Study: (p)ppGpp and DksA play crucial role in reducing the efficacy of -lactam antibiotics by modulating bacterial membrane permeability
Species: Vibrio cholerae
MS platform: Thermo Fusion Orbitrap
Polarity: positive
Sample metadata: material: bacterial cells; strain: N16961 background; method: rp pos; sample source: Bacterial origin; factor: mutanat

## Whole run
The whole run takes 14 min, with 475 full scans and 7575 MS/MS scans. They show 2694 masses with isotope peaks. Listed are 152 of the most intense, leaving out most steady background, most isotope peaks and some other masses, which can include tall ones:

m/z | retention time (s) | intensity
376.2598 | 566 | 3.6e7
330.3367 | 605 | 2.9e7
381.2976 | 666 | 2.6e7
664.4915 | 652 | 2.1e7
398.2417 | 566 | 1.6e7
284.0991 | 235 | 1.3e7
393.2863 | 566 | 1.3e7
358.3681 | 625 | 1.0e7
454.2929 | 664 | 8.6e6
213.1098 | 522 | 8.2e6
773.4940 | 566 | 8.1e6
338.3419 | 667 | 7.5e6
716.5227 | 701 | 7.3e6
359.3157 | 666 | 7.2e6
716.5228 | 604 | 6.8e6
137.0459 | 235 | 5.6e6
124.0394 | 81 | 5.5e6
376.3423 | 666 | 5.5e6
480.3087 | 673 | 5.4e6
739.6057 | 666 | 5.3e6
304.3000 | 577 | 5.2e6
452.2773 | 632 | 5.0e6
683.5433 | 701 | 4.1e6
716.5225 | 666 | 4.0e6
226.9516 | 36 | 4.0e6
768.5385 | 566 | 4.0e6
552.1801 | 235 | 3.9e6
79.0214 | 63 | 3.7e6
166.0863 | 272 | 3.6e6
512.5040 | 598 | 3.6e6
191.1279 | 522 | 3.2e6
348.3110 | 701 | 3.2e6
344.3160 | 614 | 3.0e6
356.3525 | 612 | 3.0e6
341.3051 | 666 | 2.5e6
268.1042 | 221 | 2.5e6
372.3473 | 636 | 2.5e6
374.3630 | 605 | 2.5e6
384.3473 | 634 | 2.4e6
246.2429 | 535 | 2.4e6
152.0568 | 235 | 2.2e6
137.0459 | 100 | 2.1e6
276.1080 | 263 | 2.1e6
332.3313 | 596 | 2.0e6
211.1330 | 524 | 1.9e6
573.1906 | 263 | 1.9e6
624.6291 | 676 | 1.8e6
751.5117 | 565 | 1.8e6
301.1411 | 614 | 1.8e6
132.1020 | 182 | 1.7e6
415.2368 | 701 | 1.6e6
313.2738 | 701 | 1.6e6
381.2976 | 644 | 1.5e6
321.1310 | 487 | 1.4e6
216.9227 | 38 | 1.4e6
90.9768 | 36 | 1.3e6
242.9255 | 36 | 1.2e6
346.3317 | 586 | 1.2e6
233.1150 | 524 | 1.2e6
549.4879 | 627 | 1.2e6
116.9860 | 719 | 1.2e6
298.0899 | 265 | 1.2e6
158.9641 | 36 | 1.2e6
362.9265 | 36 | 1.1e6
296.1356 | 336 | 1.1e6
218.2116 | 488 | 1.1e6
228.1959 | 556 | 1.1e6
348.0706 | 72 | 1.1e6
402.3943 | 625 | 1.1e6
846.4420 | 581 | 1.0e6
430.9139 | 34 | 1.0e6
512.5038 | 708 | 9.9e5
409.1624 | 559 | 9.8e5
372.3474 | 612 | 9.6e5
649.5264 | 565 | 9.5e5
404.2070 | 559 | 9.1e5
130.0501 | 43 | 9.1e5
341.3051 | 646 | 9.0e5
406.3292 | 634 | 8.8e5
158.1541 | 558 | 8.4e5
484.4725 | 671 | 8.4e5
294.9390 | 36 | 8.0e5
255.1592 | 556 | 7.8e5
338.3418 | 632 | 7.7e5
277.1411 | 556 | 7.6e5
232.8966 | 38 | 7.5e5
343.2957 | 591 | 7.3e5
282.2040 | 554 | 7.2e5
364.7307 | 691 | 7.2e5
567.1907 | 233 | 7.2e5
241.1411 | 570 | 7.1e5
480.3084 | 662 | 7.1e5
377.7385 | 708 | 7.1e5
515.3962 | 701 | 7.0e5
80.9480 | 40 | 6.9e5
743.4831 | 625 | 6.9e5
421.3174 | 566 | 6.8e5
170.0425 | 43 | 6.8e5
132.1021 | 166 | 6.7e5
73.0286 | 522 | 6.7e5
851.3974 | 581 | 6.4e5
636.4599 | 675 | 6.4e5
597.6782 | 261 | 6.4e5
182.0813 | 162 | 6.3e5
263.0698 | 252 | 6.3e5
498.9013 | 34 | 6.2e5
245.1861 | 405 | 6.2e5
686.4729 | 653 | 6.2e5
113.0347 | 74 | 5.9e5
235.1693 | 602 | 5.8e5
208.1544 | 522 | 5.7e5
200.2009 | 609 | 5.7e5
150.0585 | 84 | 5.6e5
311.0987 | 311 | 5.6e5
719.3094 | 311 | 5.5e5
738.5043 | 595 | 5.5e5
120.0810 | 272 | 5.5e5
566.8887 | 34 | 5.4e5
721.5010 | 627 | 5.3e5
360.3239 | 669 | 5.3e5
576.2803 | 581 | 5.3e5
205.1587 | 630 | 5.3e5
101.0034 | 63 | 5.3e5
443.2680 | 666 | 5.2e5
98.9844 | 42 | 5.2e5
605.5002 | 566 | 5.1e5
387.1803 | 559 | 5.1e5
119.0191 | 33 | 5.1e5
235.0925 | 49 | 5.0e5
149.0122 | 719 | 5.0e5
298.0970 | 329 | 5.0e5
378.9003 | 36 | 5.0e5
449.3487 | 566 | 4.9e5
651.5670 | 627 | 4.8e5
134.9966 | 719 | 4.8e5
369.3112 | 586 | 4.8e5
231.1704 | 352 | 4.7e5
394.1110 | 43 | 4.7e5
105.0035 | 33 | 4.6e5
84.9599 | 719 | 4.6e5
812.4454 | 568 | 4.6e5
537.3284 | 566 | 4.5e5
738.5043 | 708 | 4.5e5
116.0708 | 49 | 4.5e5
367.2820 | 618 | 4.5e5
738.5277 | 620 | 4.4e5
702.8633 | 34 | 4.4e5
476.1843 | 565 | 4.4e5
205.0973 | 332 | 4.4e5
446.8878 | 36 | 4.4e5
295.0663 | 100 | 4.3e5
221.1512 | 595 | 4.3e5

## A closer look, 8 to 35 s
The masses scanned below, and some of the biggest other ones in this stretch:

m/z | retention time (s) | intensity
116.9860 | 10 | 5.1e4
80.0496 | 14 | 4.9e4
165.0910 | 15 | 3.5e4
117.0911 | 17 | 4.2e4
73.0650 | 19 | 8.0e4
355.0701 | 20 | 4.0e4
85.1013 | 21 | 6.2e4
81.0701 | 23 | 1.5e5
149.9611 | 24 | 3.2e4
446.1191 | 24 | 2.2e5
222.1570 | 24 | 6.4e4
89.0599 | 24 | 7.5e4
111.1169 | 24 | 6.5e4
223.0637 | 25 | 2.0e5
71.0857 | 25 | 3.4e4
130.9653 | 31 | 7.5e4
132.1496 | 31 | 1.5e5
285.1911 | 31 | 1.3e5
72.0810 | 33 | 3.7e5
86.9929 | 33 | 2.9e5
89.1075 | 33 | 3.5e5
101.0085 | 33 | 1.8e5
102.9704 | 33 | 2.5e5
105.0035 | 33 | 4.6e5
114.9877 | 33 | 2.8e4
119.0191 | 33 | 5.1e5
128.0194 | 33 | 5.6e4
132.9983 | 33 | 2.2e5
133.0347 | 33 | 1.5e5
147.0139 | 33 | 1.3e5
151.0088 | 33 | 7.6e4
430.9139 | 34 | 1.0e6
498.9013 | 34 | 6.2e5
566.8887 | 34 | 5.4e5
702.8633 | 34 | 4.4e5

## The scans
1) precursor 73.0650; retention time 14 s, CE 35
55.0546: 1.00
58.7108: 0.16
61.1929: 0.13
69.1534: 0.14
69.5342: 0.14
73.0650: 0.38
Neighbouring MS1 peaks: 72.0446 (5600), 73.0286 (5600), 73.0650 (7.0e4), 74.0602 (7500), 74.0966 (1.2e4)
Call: Ion formula C4H9O+; adduct and structure open. This scan alone may not settle the call.
Annotated peaks:
73.0650 C4H9O+ precursor
55.0546 C4H7+ loss of H2O
Candidates for C4H8O [M+H]+, with the chance of each:
2-methylpropanal, CC(C)C=O, p=0.13
Butanone, CCC(C)=O, p=0.13
Butanal, CCCC=O, p=0.04
none of these, p=0.70

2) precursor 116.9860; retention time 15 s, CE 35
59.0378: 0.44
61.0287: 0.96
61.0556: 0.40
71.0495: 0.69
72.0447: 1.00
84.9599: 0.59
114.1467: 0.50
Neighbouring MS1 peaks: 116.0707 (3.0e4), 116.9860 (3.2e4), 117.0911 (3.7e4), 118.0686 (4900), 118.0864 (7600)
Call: Reads as inorganic or metal-containing ion. This scan alone may not settle the call. The spectrum may be mixed.

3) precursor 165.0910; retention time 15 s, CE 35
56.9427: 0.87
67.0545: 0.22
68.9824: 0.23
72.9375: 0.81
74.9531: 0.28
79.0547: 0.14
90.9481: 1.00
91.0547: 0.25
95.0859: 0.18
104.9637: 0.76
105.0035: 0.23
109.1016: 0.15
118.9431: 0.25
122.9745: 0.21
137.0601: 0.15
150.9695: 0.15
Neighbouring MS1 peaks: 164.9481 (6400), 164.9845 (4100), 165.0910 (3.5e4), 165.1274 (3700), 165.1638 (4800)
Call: Best ion formula, uncertain: C10H13O2+. Much of the strong signal is not assigned to this ion.

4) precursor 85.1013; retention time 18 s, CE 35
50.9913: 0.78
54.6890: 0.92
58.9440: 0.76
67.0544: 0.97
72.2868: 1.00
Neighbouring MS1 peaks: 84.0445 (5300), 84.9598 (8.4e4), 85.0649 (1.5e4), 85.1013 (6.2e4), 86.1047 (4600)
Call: Best ion formula, uncertain: C6H13+. Much of the strong signal is not assigned to this ion. The spectrum may be mixed.

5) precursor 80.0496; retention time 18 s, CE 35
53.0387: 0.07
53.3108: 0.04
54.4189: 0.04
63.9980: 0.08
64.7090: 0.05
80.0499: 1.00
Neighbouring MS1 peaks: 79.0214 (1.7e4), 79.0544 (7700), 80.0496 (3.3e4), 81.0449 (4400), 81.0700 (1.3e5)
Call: Best ion formula, uncertain: C5H6N+.

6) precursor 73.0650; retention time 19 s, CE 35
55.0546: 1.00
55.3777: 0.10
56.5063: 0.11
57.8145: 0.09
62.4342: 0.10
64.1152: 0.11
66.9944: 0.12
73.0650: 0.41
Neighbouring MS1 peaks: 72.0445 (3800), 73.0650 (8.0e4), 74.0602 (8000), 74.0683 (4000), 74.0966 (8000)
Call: C4H9O+; most likely C4H8O as [M+H]+. No structure assigned. Class: Organooxygen compounds. This scan alone may not settle the call.
Annotated peaks:
73.0650 C4H9O+ precursor
55.0546 C4H7+ loss of H2O
Candidates for C4H8O [M+H]+, with the chance of each:
2-methylpropanal, CC(C)C=O, p=0.23
3-Buten-1-ol, C=CCCO, p=0.06
Cyclobutanol, OC1CCC1, p=0.06
Butanone, CCC(C)=O, p=0.05
none of these, p=0.60

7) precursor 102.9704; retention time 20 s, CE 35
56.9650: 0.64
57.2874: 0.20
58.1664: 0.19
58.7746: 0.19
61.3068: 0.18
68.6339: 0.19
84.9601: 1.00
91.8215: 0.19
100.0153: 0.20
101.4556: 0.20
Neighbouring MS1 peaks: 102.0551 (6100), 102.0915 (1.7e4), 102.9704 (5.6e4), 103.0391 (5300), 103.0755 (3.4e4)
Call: Reads as inorganic or metal-containing ion. This scan alone may not settle the call.

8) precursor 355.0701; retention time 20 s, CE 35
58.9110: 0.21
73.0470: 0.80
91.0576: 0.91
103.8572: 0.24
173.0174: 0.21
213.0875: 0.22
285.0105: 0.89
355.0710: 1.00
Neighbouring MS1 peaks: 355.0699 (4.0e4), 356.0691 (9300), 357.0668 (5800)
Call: Reads as siloxane background ion.

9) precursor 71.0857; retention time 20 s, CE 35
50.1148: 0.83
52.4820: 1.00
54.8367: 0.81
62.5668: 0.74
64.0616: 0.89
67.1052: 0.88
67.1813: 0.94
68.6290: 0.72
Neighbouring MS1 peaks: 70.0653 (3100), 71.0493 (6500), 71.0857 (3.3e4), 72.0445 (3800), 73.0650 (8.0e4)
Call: Best ion formula, uncertain: C5H11+. May be an in-source fragment. Much of the strong signal is not assigned to this ion.

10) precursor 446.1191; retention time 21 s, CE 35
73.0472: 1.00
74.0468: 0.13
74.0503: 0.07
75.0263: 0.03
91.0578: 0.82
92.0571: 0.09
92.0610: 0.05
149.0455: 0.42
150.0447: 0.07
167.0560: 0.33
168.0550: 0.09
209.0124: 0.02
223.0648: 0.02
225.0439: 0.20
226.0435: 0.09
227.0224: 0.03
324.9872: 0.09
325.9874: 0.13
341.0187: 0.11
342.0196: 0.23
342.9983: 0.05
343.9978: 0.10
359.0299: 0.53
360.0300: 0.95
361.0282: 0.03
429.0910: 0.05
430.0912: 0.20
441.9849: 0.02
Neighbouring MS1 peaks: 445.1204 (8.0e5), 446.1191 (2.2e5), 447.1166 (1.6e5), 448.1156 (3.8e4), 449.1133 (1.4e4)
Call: Reads as siloxane background ion.

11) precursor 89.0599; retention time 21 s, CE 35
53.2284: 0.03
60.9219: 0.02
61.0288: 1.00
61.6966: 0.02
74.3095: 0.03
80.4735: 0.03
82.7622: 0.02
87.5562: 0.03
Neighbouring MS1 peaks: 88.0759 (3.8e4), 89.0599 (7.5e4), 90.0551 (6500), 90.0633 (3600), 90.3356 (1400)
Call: Ion formula C4H9O2+; adduct and structure open. This scan alone may not settle the call.
Annotated peaks:
61.0288 C2H5O2+ loss of C2H4
Candidates for C4H8O2 [M+H]+, with the chance of each:
Ethyl acetate, CCOC(C)=O, p=0.25
none of these, p=0.75

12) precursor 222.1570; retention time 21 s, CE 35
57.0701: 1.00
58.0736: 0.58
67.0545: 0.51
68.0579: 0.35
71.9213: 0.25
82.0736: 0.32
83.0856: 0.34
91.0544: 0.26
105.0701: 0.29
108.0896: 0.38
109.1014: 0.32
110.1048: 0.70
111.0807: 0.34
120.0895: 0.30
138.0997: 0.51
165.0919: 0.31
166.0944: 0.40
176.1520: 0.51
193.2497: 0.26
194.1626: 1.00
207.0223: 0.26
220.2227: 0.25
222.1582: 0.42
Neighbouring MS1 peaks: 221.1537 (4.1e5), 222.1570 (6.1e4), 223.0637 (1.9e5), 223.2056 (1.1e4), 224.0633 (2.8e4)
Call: Ion formula C14H21O2+; adduct and structure open. The selected precursor is its M+1 isotope peak.

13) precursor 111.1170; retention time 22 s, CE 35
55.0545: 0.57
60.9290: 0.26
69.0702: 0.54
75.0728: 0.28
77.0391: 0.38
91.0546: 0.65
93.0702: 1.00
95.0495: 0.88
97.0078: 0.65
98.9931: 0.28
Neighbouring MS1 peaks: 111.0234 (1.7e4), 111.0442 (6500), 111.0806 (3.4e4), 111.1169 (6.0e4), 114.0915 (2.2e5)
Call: Ion formula C8H15+; adduct and structure open. Much of the strong signal is not assigned to this ion. The spectrum may be mixed.

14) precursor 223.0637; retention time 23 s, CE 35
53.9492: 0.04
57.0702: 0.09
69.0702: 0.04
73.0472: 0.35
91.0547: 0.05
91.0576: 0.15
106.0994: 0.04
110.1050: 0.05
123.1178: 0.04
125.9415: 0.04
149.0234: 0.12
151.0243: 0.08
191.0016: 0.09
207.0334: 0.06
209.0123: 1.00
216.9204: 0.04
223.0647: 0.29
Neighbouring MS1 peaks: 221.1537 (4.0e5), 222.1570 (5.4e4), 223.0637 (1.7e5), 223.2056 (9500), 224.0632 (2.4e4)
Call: Reads as metal adduct ion.

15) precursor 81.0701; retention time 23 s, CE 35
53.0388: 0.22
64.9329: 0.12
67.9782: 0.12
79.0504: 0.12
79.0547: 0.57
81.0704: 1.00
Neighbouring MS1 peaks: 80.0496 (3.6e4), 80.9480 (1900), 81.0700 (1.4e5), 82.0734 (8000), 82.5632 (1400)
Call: Best ion formula, uncertain: C6H9+.

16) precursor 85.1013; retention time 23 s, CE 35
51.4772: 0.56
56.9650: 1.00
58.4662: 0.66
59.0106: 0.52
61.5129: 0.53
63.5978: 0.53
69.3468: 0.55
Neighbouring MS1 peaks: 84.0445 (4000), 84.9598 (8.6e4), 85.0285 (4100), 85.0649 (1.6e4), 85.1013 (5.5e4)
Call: Ion formula C6H13+; adduct and structure open. This scan alone may not settle the call. Much of the strong signal is not assigned to this ion. The spectrum may be mixed.

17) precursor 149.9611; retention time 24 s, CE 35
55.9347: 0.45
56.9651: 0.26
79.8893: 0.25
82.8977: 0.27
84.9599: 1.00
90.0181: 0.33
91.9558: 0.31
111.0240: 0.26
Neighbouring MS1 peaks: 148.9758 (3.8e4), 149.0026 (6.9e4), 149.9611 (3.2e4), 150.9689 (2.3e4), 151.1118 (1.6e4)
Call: Reads as inorganic or metal-containing ion.

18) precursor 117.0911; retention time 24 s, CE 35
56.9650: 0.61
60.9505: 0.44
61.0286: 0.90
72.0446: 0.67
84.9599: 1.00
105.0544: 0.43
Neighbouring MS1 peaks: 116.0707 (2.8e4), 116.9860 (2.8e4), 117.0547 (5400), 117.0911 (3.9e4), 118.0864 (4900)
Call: C6H13O2+; most likely C6H12O2 as [M+H]+. No structure assigned. Much of the strong signal is not assigned to this ion. The spectrum may be mixed.

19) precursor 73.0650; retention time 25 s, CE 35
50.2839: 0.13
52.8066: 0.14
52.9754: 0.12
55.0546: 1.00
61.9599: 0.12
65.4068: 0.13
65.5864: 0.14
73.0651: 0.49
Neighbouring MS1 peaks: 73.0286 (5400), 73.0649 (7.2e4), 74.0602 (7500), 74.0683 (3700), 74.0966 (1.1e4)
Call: Ion formula C4H9O+; adduct and structure open.
Annotated peaks:
73.0651 C4H9O+ precursor
55.0546 C4H7+ loss of H2O
Candidates for C4H8O [M+H]+, with the chance of each:
2-methylpropanal, CC(C)C=O, p=0.37
Butanone, CCC(C)=O, p=0.11
Butanal, CCCC=O, p=0.08
none of these, p=0.44

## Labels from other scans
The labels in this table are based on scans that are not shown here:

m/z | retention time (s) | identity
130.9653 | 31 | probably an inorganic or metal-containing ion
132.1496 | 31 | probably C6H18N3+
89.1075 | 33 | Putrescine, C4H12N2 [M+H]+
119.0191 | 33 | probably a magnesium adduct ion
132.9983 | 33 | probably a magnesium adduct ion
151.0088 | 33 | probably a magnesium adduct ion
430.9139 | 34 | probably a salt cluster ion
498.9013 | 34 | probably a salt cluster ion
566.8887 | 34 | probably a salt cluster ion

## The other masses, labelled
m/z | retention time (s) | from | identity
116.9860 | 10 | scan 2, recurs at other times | probably an inorganic or metal-containing ion (perhaps background, or a peak's tail)
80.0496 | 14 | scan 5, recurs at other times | tentatively C5H6N+ (perhaps background, or a peak's tail)
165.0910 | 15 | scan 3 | tentatively C10H13O2+ (the spectrum may be mixed)
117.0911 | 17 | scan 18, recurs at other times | probably C6H12O2 [M+H]+ (the spectrum may be mixed) (perhaps background, or a peak's tail)
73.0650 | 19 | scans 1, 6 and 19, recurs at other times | probably C4H8O [M+H]+ (perhaps background, or a peak's tail)
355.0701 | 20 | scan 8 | probably a siloxane background ion
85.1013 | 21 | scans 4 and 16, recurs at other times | tentatively C6H13+ (the spectrum may be mixed) (perhaps background, or a peak's tail)
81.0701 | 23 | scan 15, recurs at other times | tentatively C6H9+ (perhaps background, or a peak's tail)
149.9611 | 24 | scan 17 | probably an inorganic or metal-containing ion
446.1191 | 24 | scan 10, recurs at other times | probably a siloxane background ion (perhaps background, or a peak's tail)
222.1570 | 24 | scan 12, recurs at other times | perhaps an isotope peak of C14H21O2+ (perhaps background, or a peak's tail)
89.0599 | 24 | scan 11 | probably C4H9O2+
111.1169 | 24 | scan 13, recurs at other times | probably C8H15+ (the spectrum may be mixed) (perhaps background, or a peak's tail)
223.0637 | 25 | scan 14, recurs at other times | probably a metal adduct ion (perhaps background, or a peak's tail)
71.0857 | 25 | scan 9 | tentatively C5H11+ (the spectrum may be mixed)
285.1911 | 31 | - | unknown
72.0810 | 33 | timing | probably [M+H-NH3]+ of the molecule that gives 89.1075 (Putrescine)
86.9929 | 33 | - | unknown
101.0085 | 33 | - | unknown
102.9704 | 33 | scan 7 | probably an inorganic or metal-containing ion
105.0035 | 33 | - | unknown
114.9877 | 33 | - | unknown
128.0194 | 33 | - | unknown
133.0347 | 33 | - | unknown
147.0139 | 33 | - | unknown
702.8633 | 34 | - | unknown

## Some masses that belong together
- At 33 s, 2 masses probably come from one molecule, Putrescine (C4H12N2): 89.1075 [M+H]+ and 72.0810 [M+H-NH3]+.